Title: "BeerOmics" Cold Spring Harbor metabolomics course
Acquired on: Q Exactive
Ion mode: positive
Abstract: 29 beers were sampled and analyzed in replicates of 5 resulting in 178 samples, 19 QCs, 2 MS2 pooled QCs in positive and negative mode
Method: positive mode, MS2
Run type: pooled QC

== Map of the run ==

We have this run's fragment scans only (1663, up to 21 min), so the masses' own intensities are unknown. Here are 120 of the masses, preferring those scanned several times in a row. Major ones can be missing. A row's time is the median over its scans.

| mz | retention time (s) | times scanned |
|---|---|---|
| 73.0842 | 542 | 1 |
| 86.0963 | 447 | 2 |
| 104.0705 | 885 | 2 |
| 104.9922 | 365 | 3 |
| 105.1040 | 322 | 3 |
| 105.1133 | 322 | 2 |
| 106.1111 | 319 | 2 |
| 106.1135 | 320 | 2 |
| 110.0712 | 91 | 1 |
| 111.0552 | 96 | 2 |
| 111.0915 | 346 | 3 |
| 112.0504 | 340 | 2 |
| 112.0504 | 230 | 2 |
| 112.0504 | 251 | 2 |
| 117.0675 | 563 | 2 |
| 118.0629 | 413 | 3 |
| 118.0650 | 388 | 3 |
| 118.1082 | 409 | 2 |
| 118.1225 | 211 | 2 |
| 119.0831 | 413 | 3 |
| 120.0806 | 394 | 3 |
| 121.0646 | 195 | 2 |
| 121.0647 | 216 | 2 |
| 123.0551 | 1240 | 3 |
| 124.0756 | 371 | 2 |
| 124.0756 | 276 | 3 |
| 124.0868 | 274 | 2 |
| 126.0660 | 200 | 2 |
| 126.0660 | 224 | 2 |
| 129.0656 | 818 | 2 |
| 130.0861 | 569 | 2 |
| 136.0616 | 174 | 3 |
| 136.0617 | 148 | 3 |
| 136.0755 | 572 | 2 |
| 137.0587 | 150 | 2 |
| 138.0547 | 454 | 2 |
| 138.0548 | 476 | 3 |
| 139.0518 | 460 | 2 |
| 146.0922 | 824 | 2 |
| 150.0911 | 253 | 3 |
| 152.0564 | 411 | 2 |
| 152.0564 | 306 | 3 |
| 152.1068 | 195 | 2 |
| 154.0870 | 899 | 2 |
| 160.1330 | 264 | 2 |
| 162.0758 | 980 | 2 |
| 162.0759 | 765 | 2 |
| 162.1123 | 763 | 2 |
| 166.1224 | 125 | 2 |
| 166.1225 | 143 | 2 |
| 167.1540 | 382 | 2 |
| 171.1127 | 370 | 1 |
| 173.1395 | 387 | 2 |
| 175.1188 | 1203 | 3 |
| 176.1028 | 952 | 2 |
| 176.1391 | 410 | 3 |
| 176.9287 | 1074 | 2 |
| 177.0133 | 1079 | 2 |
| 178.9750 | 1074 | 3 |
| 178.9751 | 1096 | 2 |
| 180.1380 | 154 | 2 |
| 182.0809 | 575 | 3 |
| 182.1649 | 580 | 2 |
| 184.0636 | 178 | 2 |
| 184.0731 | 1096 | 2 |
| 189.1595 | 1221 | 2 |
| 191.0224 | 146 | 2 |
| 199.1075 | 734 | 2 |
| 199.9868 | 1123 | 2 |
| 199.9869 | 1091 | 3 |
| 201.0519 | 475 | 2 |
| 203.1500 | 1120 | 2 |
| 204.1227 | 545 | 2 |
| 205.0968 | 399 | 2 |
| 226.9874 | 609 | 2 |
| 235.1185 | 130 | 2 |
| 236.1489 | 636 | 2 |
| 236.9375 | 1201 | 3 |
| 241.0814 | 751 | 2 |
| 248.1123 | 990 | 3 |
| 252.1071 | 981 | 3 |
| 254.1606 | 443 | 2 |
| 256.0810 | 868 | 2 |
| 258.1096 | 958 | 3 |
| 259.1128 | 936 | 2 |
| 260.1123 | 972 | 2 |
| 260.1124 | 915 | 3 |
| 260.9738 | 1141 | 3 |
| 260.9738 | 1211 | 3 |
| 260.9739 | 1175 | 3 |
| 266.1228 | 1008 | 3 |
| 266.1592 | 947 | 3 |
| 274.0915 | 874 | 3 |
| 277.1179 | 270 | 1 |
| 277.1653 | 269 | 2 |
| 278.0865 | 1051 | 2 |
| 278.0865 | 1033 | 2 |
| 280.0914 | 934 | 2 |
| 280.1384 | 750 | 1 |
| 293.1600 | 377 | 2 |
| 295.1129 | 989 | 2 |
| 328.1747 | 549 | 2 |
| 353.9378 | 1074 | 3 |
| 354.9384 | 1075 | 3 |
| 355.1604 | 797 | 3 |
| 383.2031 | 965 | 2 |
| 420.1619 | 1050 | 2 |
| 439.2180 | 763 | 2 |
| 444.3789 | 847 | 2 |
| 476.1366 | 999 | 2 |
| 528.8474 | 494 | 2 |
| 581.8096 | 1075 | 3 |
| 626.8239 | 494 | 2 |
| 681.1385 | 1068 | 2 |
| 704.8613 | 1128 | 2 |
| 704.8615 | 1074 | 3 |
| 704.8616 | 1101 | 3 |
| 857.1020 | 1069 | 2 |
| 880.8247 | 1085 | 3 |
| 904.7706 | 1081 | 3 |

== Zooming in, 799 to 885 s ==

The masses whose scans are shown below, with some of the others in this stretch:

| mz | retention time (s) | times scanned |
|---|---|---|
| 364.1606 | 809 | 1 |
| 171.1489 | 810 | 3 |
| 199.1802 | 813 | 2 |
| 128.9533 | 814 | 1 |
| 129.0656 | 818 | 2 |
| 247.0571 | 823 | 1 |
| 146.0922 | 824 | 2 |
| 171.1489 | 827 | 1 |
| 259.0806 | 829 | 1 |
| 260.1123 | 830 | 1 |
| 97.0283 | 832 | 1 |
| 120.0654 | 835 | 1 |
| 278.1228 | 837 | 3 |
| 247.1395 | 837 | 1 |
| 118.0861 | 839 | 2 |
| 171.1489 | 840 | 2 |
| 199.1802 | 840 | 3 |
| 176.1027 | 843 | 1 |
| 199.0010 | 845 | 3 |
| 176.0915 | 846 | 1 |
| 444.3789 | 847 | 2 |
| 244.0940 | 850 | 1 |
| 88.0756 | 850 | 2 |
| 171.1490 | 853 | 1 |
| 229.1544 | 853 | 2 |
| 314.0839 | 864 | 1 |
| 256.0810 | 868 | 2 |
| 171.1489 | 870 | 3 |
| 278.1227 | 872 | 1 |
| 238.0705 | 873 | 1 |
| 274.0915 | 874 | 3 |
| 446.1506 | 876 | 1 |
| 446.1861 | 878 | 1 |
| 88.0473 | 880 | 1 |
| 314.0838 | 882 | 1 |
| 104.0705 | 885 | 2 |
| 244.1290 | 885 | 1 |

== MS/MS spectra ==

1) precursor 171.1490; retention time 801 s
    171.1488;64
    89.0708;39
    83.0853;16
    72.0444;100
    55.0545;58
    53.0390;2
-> C9H19N2O+; most likely C9H18N2O as [M+H]+. No structure assigned.
Candidates for C9H18N2O [M+H]+, with the chance of each:
3-Cyclohexyl-1,1-dimethylurea, CN(C)C(=O)NC1CCCCC1 26%
something else 74%
Annotated peaks:
171.1488: C9H19N2O+ precursor
89.0708: C3H9N2O+ (loss of C6H10)
83.0853: C6H11+ (loss of C3H8N2O)
72.0444: C3H6NO+ (loss of C6H13N)
55.0545: C4H7+

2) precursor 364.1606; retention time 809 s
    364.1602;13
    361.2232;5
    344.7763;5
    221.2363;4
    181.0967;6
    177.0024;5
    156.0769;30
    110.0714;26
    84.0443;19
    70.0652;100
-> C16H22N5O5+; most likely C16H21N5O5 as [M+H]+. No structure assigned. Class: Polypeptides.
Candidates, with the chance of each:
O=C1CCC(C(=O)N2CCCC2C(=O)NC(Cc2cnc[nH]2)C(=O)O)N1 as [M+H]+ (in silico) 17%
NC(CCC(=O)O)C(=O)N1CCCC1C(=O)NC(Cc1cnc[nH]1)C(=O)O as [M+H-H2O]+ 8%
O=C1CCC(C(=O)NC(CC2C=NC=N2)C(=O)N2CCCC2C(=O)O)N1 as [M+H]+ 3%
something else 72%
Annotated peaks:
364.1602: C16H22N5O5+ precursor
181.0967: C9H13N2O2+
156.0769: C6H10N3O2+
110.0714: C5H8N3+
84.0443: C4H6NO+
70.0652: C4H8N+

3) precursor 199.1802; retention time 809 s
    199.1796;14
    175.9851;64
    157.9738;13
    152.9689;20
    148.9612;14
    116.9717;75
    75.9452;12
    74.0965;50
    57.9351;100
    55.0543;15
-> Best ion formula, uncertain: C11H23N2O+. The call may need more than this one scan. Some main peaks are unassigned, so the spectrum may be mixed.

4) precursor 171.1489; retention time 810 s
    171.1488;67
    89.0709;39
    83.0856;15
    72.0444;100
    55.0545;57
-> C9H19N2O+; most likely C9H18N2O as [M+H]+. No structure assigned.
Candidates for C9H18N2O [M+H]+, with the chance of each:
3-Cyclohexyl-1,1-dimethylurea, CN(C)C(=O)NC1CCCCC1 26%
something else 74%
Annotated peaks:
171.1488: C9H19N2O+ precursor
89.0709: C3H9N2O+ (loss of C6H10)
83.0856: C6H11+ (loss of C3H8N2O)
72.0444: C3H6NO+ (loss of C6H13N)
55.0545: C4H7+

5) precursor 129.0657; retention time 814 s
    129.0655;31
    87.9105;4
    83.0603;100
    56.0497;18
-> C5H9N2O2+; most likely C5H8N2O2 as [M+H]+. No structure assigned. Class: Carboxylic acids and derivatives.
Annotated peaks:
129.0655: C5H9N2O2+ precursor
83.0603: C4H7N2+ (loss of CH2O2)
56.0497: C3H6N+ (loss of C2H3NO2)

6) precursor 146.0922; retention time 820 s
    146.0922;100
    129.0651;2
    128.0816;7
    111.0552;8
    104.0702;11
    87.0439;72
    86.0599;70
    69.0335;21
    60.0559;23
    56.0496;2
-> Putatively 4-guanidinobutanoic acid (C5H11N3O2, [M+H]+): N=C(N)NCCCC(=O)O. (Organic acids and derivatives / Carboxylic acids and derivatives).
Annotated peaks:
146.0922: C5H12N3O2+ precursor
129.0651: C5H9N2O2+ (loss of NH3)
128.0816: C5H10N3O+ (loss of H2O)
111.0552: C5H7N2O+ (loss of H2O + NH3)
104.0702: C4H10NO2+ (loss of CH2N2)
87.0439: C4H7O2+ (loss of CH5N3)
86.0599: C4H8NO+ (loss of CH4N2O)
69.0335: C4H5O+ (loss of CH7N3O)

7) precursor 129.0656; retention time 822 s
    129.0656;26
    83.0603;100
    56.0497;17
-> Ion formula C5H9N2O2+; adduct and structure open.
Annotated peaks:
129.0656: C5H9N2O2+ precursor
83.0603: C4H7N2+ (loss of CH2O2)
56.0497: C3H6N+ (loss of C2H3NO2)

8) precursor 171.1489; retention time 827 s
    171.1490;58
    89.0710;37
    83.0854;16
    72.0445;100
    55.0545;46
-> C9H19N2O+; most likely C9H18N2O as [M+H]+. No structure assigned.
Candidates for C9H18N2O [M+H]+, with the chance of each:
3-Cyclohexyl-1,1-dimethylurea, CN(C)C(=O)NC1CCCCC1 26%
something else 74%
Annotated peaks:
171.1490: C9H19N2O+ precursor
89.0710: C3H9N2O+ (loss of C6H10)
83.0854: C6H11+ (loss of C3H8N2O)
72.0445: C3H6NO+ (loss of C6H13N)
55.0545: C4H7+

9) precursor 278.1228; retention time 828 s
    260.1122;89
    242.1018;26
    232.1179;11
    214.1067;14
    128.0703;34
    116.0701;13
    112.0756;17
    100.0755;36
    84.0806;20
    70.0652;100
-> C11H20NO7+; most likely C11H19NO7 as [M+H]+. No structure assigned. Class: Carboxylic acids and derivatives.
Candidates for C11H19NO7 [M+H]+, with the chance of each:
O=C(CN1CCCC1C(=O)O)C(O)C(O)C(O)CO 16%
N-(1-Deoxy-1-fructosyl)proline, O=C(O)C1CCCN1CC1(O)OC(CO)C(O)C1O 15%
O=C(O)C1CCCN1CC1(O)OCC(O)C(O)C1O 9%
something else 60%
Annotated peaks:
260.1122: C11H18NO6+ (loss of H2O)
242.1018: C11H16NO5+ (loss of 2 H2O)
232.1179: C10H18NO5+ (loss of CH2O2)
214.1067: C10H16NO4+ (loss of CH2O2 + H2O)
128.0703: C6H10NO2+
116.0701: C5H10NO2+
112.0756: C6H10NO+
100.0755: C5H10NO+
84.0806: C5H10N+
70.0652: C4H8N+

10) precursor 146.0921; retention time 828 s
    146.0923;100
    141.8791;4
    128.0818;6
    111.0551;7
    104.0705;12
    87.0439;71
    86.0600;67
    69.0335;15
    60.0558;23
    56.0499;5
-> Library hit: 4-guanidinobutanoic acid; C5H11N3O2; [M+H]+; N(CCCC(=O)O)C(=N)N.
Annotated peaks:
146.0923: C5H12N3O2+ precursor
128.0818: C5H10N3O+ (loss of H2O)
111.0551: C5H7N2O+ (loss of H2O + NH3)
104.0705: C4H10NO2+ (loss of CH2N2)
87.0439: C4H7O2+ (loss of CH5N3)
86.0600: C4H8NO+ (loss of CH4N2O)
69.0335: C4H5O+ (loss of CH7N3O)

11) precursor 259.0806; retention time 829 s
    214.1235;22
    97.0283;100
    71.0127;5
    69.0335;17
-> C11H15O7+; most likely C11H14O7 as [M+H]+. No structure assigned.
Annotated peaks:
97.0283: C5H5O2+
71.0127: C3H3O2+
69.0335: C4H5O+

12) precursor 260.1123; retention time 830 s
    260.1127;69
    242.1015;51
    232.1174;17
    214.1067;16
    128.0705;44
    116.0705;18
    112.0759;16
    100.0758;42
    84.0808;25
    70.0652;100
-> Ion formula C11H18NO6+; adduct and structure open.
Annotated peaks:
260.1127: C11H18NO6+ precursor
242.1015: C11H16NO5+ (loss of H2O)
232.1174: C10H18NO5+ (loss of CO)
214.1067: C10H16NO4+ (loss of CH2O2)
128.0705: C6H10NO2+
116.0705: C5H10NO2+
112.0759: C6H10NO+
100.0758: C5H10NO+
84.0808: C5H10N+
70.0652: C4H8N+

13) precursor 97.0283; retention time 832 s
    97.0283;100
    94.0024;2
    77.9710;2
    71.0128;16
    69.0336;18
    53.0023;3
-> C5H5O2+; most likely C5H4O2 as [M+H]+. No structure assigned.
Candidates for C5H4O2 [M+H]+, with the chance of each:
4-Pyrone, O=c1ccocc1 27%
2,5-dioxabicyclo[4.1.0]hepta-1(6),3-diene, C1=COC2=C(C2)O1 5%
something else 68%
Annotated peaks:
97.0283: C5H5O2+ precursor
71.0128: C3H3O2+ (loss of C2H2)
69.0336: C4H5O+ (loss of CO)
53.0023: C3HO+ (loss of C2H4O)

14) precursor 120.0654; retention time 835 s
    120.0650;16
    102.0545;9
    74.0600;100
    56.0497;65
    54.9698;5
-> C4H10NO3+; most likely C4H9NO3 as [M+H]+. No structure assigned. Class: Carboxylic acids and derivatives.
Candidates for C4H9NO3 [M+H]+, with the chance of each:
threonine, CC(O)C(N)C(=O)O 16%
something else 84%
Annotated peaks:
120.0650: C4H10NO3+ precursor
102.0545: C4H8NO2+ (loss of H2O)
74.0600: C3H8NO+ (loss of CH2O2)
56.0497: C3H6N+ (loss of CH2O2 + H2O)

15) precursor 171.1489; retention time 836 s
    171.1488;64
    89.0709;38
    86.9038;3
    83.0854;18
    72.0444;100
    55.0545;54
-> C9H19N2O+; most likely C9H18N2O as [M+H]+. No structure assigned.
Candidates for C9H18N2O [M+H]+, with the chance of each:
3-Cyclohexyl-1,1-dimethylurea, CN(C)C(=O)NC1CCCCC1 26%
something else 74%
Annotated peaks:
171.1488: C9H19N2O+ precursor
89.0709: C3H9N2O+ (loss of C6H10)
83.0854: C6H11+ (loss of C3H8N2O)
72.0444: C3H6NO+ (loss of C6H13N)
55.0545: C4H7+

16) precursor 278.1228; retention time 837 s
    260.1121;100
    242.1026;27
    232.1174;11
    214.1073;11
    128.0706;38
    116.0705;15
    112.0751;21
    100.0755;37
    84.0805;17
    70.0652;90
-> C11H20NO7+; most likely C11H19NO7 as [M+H]+. No structure assigned.
Candidates for C11H19NO7 [M+H]+, with the chance of each:
O=C(CN1CCCC1C(=O)O)C(O)C(O)C(O)CO 16%
N-(1-Deoxy-1-fructosyl)proline, O=C(O)C1CCCN1CC1(O)OC(CO)C(O)C1O 15%
O=C(O)C1CCCN1CC1(O)OCC(O)C(O)C1O 9%
something else 60%
Annotated peaks:
260.1121: C11H18NO6+ (loss of H2O)
242.1026: C11H16NO5+ (loss of 2 H2O)
232.1174: C10H18NO5+ (loss of CH2O2)
214.1073: C10H16NO4+ (loss of CH2O2 + H2O)
128.0706: C6H10NO2+
116.0705: C5H10NO2+
112.0751: C6H10NO+
100.0755: C5H10NO+
84.0805: C5H10N+
70.0652: C4H8N+

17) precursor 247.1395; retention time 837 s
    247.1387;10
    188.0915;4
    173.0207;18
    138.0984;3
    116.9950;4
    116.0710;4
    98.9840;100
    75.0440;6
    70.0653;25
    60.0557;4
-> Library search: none. No confident formula. Fragments with one fitting formula: 70.0653 C4H8N+.

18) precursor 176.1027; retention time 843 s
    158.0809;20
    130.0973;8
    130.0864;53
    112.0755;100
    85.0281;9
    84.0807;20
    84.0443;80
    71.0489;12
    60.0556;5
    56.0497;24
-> Best ion formula, uncertain: C6H14N3O3+. The call may need more than this one scan.

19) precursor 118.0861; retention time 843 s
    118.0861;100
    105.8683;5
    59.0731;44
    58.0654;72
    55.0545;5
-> Ion formula C5H12NO2+; adduct and structure open.
Annotated peaks:
118.0861: C5H12NO2+ precursor
58.0654: C3H8N+ (loss of C2H4O2)
55.0545: C4H7+ (loss of CH5NO2)

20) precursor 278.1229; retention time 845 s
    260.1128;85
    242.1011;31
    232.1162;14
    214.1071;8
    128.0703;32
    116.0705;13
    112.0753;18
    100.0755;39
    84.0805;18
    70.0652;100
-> C11H20NO7+; most likely C11H19NO7 as [M+H]+. No structure assigned. Class: Carboxylic acids and derivatives.
Candidates for C11H19NO7 [M+H]+, with the chance of each:
O=C(CN1CCCC1C(=O)O)C(O)C(O)C(O)CO 16%
N-(1-Deoxy-1-fructosyl)proline, O=C(O)C1CCCN1CC1(O)OC(CO)C(O)C1O 15%
O=C(O)C1CCCN1CC1(O)OCC(O)C(O)C1O 9%
something else 60%
Annotated peaks:
260.1128: C11H18NO6+ (loss of H2O)
242.1011: C11H16NO5+ (loss of 2 H2O)
214.1071: C10H16NO4+ (loss of CH2O2 + H2O)
128.0703: C6H10NO2+
116.0705: C5H10NO2+
112.0753: C6H10NO+
100.0755: C5H10NO+
84.0805: C5H10N+
70.0652: C4H8N+

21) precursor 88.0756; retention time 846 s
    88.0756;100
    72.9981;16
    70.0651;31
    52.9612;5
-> C4H10NO+; most likely C4H9NO as [M+H]+. No structure assigned.
Candidates for C4H9NO [M+H]+, with the chance of each:
2-(1-Aziridinyl)ethanol, OCCN1CC1 26%
(1-methylaziridin-2-yl)methanol, CN1CC1CO 6%
1-(methylamino)prop-2-en-1-ol, C=CC(O)NC 4%
something else 64%
Annotated peaks:
88.0756: C4H10NO+ precursor
70.0651: C4H8N+ (loss of H2O)

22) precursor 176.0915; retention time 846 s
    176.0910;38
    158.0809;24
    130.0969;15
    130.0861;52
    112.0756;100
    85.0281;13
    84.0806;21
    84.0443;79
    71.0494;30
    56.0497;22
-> Level 3: C7H13NO4 | [M+H]+ | CCNC(CCC(=O)O)C(=O)O or isomer.
Annotated peaks:
176.0910: C7H14NO4+ precursor
158.0809: C7H12NO3+ (loss of H2O)
130.0861: C6H12NO2+ (loss of CH2O2)
112.0756: C6H10NO+ (loss of CH2O2 + H2O)
85.0281: C4H5O2+ (loss of C3H9NO2)
84.0806: C5H10N+ (loss of C2H4O4)
84.0443: C4H6NO+ (loss of C3H8O3)

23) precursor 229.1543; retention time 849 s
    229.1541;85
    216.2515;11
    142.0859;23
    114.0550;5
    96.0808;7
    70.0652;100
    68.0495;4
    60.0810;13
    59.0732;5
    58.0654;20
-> Ion formula C11H21N2O3+; adduct and structure open.
Annotated peaks:
229.1541: C11H21N2O3+ precursor
142.0859: C7H12NO2+ (loss of C4H9NO)
114.0550: C5H8NO2+
96.0808: C6H10N+
70.0652: C4H8N+
60.0810: C3H10N+
58.0654: C3H8N+

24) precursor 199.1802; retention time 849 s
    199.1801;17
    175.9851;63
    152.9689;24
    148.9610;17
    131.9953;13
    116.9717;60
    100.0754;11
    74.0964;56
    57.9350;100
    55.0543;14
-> Best ion formula, uncertain: C11H23N2O+. The call may need more than this one scan. Some main peaks are unassigned, so the spectrum may be mixed.

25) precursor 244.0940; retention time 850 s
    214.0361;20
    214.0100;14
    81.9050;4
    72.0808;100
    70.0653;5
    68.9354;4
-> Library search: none. Ranked ion formulas (unconfirmed): C7H19NO6P+, score 0.36; C12H13F3NO+, score 0.26. Fragments with one fitting formula: 72.0808 C4H10N+, 70.0653 C4H8N+.

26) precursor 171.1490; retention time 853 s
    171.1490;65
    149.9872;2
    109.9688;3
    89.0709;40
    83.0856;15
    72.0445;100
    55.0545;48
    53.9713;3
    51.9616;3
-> C9H19N2O+; most likely C9H18N2O as [M+H]+. No structure assigned.
Candidates for C9H18N2O [M+H]+, with the chance of each:
3-Cyclohexyl-1,1-dimethylurea, CN(C)C(=O)NC1CCCCC1 14%
something else 86%
Annotated peaks:
171.1490: C9H19N2O+ precursor
89.0709: C3H9N2O+ (loss of C6H10)
83.0856: C6H11+ (loss of C3H8N2O)
72.0445: C3H6NO+ (loss of C6H13N)
55.0545: C4H7+

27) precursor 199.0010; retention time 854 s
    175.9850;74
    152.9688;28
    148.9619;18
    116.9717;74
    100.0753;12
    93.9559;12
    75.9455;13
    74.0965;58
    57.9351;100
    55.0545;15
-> Reads as inorganic or metal-containing ion.

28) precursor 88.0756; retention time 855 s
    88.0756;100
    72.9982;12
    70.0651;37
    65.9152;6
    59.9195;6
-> C4H10NO+; most likely C4H9NO as [M+H]+. No structure assigned.
Candidates for C4H9NO [M+H]+, with the chance of each:
2-(1-Aziridinyl)ethanol, OCCN1CC1 26%
2-aminobut-3-en-2-ol, C=CC(C)(N)O 6%
(1-methylaziridin-2-yl)methanol, CN1CC1CO 4%
something else 64%
Annotated peaks:
88.0756: C4H10NO+ precursor
70.0651: C4H8N+ (loss of H2O)

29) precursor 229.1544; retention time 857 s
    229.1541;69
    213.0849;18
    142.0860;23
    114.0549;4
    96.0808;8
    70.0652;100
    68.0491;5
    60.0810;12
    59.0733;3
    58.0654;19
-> Ion formula C11H21N2O3+; adduct and structure open. Class: Carboxylic acids and derivatives.
Annotated peaks:
229.1541: C11H21N2O3+ precursor
142.0860: C7H12NO2+ (loss of C4H9NO)
96.0808: C6H10N+
70.0652: C4H8N+
68.0491: C4H6N+
60.0810: C3H10N+
58.0654: C3H8N+

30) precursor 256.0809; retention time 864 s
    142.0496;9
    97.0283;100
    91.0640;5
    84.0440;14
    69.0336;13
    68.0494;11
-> Best ion formula, uncertain: C11H14NO6+.
Candidates for C11H13NO6 [M+H]+, with the chance of each:
CC1(C)OC2OC3CN4C(=O)C(=O)C4OC3C2O1 12%
COC(=O)C(=CC(=O)O)CCN1C(=O)CCC1=O 5%
O=C(ON1C(=O)CCC1=O)C1CCC12OCCO2 4%
something else 79%
Annotated peaks:
142.0496: C6H8NO3+
97.0283: C5H5O2+
84.0440: C4H6NO+
69.0336: C4H5O+
68.0494: C4H6N+

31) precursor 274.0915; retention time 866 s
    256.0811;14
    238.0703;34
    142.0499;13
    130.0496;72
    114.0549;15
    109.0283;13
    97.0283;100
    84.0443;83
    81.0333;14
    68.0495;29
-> Ion formula C11H16NO7+; adduct and structure open. Class: Carboxylic acids and derivatives.
Candidates for C11H17NO8 [M+H-H2O]+, with the chance of each:
N-Fructosyl pyroglutamate, O=C(O)C1CCC(=O)N1CC1(O)OC(CO)C(O)C1O 12%
O=C(O)C1CCC(=O)N1CC1(O)OCC(O)C(O)C1O 7%
O=C(CN1C(=O)CCC1C(=O)O)C(O)C(O)C(O)CO 4%
something else 77%
Annotated peaks:
256.0811: C11H14NO6+ (loss of H2O)
238.0703: C11H12NO5+ (loss of 2 H2O)
142.0499: C6H8NO3+
130.0496: C5H8NO3+
114.0549: C5H8NO2+
109.0283: C6H5O2+
97.0283: C5H5O2+
84.0443: C4H6NO+
81.0333: C5H5O+
68.0495: C4H6N+

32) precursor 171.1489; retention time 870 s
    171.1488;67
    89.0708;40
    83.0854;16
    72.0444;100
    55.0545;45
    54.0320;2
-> C9H19N2O+; most likely C9H18N2O as [M+H]+. No structure assigned.
Candidates for C9H18N2O [M+H]+, with the chance of each:
3-Cyclohexyl-1,1-dimethylurea, CN(C)C(=O)NC1CCCCC1 26%
something else 74%
Annotated peaks:
171.1488: C9H19N2O+ precursor
89.0708: C3H9N2O+ (loss of C6H10)
83.0854: C6H11+ (loss of C3H8N2O)
72.0444: C3H6NO+ (loss of C6H13N)
55.0545: C4H7+

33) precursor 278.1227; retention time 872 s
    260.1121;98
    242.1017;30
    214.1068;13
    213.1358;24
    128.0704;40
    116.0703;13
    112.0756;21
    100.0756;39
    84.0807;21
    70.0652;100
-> C11H20NO7+; most likely C11H19NO7 as [M+H]+. No structure assigned.
Candidates for C11H19NO7 [M+H]+, with the chance of each:
O=C(CN1CCCC1C(=O)O)C(O)C(O)C(O)CO 16%
N-(1-Deoxy-1-fructosyl)proline, O=C(O)C1CCCN1CC1(O)OC(CO)C(O)C1O 15%
O=C(O)C1CCCN1CC1(O)OCC(O)C(O)C1O 9%
something else 60%
Annotated peaks:
260.1121: C11H18NO6+ (loss of H2O)
242.1017: C11H16NO5+ (loss of 2 H2O)
214.1068: C10H16NO4+ (loss of CH2O2 + H2O)
128.0704: C6H10NO2+
116.0703: C5H10NO2+
112.0756: C6H10NO+
100.0756: C5H10NO+
84.0807: C5H10N+
70.0652: C4H8N+

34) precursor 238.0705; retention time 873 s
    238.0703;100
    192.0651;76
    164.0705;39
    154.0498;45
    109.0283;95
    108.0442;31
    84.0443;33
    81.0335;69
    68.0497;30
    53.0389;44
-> Ion formula C11H12NO5+; adduct and structure open. Class: Carboxylic acids and derivatives.
Annotated peaks:
238.0703: C11H12NO5+ precursor
192.0651: C10H10NO3+ (loss of CH2O2)
164.0705: C9H10NO2+ (loss of C2H2O3)
154.0498: C7H8NO3+ (loss of C4H4O2)
109.0283: C6H5O2+
108.0442: C6H6NO+
84.0443: C4H6NO+
81.0335: C5H5O+
68.0497: C4H6N+
53.0389: C4H5+

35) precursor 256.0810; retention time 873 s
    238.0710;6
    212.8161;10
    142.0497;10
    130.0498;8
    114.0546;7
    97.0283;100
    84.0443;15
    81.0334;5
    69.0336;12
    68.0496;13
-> Ion formula C11H14NO6+; adduct and structure open. Class: Carboxylic acids and derivatives.
Annotated peaks:
238.0710: C11H12NO5+ (loss of H2O)
142.0497: C6H8NO3+
130.0498: C5H8NO3+
114.0546: C5H8NO2+
97.0283: C5H5O2+
84.0443: C4H6NO+
81.0334: C5H5O+
69.0336: C4H5O+
68.0496: C4H6N+

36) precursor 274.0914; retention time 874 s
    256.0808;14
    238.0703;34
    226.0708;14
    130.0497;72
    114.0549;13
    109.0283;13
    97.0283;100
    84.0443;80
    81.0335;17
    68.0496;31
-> Ion formula C11H16NO7+; adduct and structure open. Class: Carboxylic acids and derivatives.
Candidates for C11H17NO8 [M+H-H2O]+, with the chance of each:
N-Fructosyl pyroglutamate, O=C(O)C1CCC(=O)N1CC1(O)OC(CO)C(O)C1O 12%
O=C(O)C1CCC(=O)N1CC1(O)OCC(O)C(O)C1O 7%
O=C(CN1C(=O)CCC1C(=O)O)C(O)C(O)C(O)CO 4%
something else 77%
Annotated peaks:
256.0808: C11H14NO6+ (loss of H2O)
238.0703: C11H12NO5+ (loss of 2 H2O)
226.0708: C10H12NO5+ (loss of CH4O2)
130.0497: C5H8NO3+
114.0549: C5H8NO2+
109.0283: C6H5O2+
97.0283: C5H5O2+
84.0443: C4H6NO+
81.0335: C5H5O+
68.0496: C4H6N+

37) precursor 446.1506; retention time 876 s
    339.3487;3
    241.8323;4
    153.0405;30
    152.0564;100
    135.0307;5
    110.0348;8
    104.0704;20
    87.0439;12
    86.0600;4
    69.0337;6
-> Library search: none. Ranked ion formulas (unconfirmed): C16H24N5O10+, score 0.22. Fragments with one fitting formula: 110.0348 C4H4N3O+, 104.0704 C4H10NO2+, 87.0439 C4H7O2+, 69.0337 C4H5O+.

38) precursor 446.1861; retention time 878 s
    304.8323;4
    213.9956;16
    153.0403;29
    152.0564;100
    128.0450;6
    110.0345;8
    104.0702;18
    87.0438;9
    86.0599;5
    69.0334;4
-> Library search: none. No confident formula. Fragments with one fitting formula: 110.0345 C4H4N3O+, 104.0702 C4H10NO2+, 87.0438 C4H7O2+.

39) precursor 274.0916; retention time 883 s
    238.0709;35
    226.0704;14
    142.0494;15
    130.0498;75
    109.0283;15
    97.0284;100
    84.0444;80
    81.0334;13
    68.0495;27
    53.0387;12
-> Ion formula C11H16NO7+; adduct and structure open.
Candidates for C11H17NO8 [M+H-H2O]+, with the chance of each:
N-Fructosyl pyroglutamate, O=C(O)C1CCC(=O)N1CC1(O)OC(CO)C(O)C1O 12%
O=C(O)C1CCC(=O)N1CC1(O)OCC(O)C(O)C1O 7%
O=C(CN1C(=O)CCC1C(=O)O)C(O)C(O)C(O)CO 4%
something else 77%
Annotated peaks:
238.0709: C11H12NO5+ (loss of 2 H2O)
226.0704: C10H12NO5+ (loss of CH4O2)
142.0494: C6H8NO3+
130.0498: C5H8NO3+
109.0283: C6H5O2+
97.0284: C5H5O2+
84.0444: C4H6NO+
81.0334: C5H5O+
68.0495: C4H6N+
53.0387: C4H5+

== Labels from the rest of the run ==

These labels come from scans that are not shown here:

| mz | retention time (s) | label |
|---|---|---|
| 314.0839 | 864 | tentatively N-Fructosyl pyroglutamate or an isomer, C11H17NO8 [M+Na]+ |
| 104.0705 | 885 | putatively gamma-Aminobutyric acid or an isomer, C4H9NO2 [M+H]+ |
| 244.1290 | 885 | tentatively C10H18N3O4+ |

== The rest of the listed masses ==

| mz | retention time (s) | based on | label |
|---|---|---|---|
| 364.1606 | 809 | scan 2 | probably C16H21N5O5 [M+H]+ |
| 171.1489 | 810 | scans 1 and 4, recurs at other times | probably C9H18N2O [M+H]+ (perhaps background, or a peak's tail) |
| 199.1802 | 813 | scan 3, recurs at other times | tentatively C11H23N2O+ (the spectrum may be mixed) (perhaps background, or a peak's tail) |
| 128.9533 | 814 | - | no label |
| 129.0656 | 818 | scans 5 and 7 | probably C5H8N2O2 [M+H]+ |
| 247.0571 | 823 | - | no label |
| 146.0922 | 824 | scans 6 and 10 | putatively 4-guanidinobutanoic acid, C5H11N3O2 [M+H]+ |
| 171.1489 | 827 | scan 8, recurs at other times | probably C9H18N2O [M+H]+ (perhaps background, or a peak's tail) |
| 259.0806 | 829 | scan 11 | probably C11H14O7 [M+H]+ |
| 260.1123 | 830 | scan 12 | C11H18NO6+ |
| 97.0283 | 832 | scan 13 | probably C5H4O2 [M+H]+ |
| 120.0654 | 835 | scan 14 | probably C4H9NO3 [M+H]+ |
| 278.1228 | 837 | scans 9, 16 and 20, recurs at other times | probably C11H19NO7 [M+H]+ (perhaps background, or a peak's tail) |
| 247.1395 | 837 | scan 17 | no label |
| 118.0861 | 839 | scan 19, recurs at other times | C5H12NO2+ (perhaps background, or a peak's tail) |
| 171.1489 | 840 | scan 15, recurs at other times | probably C9H18N2O [M+H]+ (perhaps background, or a peak's tail) |
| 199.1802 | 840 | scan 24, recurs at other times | tentatively C11H23N2O+ (the spectrum may be mixed) (perhaps background, or a peak's tail) |
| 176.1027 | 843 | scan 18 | tentatively C6H14N3O3+ |
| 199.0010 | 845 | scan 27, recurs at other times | probably an inorganic or metal-containing ion (perhaps background, or a peak's tail) |
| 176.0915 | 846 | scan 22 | tentatively CCNC(CCC(=O)O)C(=O)O or an isomer, C7H13NO4 [M+H]+ |
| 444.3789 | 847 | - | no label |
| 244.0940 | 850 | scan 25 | no label |
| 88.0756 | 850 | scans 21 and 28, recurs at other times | probably C4H9NO [M+H]+ (perhaps background, or a peak's tail) |
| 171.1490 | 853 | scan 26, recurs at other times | probably C9H18N2O [M+H]+ (perhaps background, or a peak's tail) |
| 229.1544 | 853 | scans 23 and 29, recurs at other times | C11H21N2O3+ (perhaps background, or a peak's tail) |
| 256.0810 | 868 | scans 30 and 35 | tentatively C11H14NO6+ |
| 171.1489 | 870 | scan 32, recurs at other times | probably C9H18N2O [M+H]+ (perhaps background, or a peak's tail) |
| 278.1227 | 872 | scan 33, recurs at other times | probably C11H19NO7 [M+H]+ (perhaps background, or a peak's tail) |
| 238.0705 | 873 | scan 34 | C11H12NO5+ |
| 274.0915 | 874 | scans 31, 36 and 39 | C11H16NO7+ |
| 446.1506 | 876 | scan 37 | no label |
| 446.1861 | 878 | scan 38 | no label |
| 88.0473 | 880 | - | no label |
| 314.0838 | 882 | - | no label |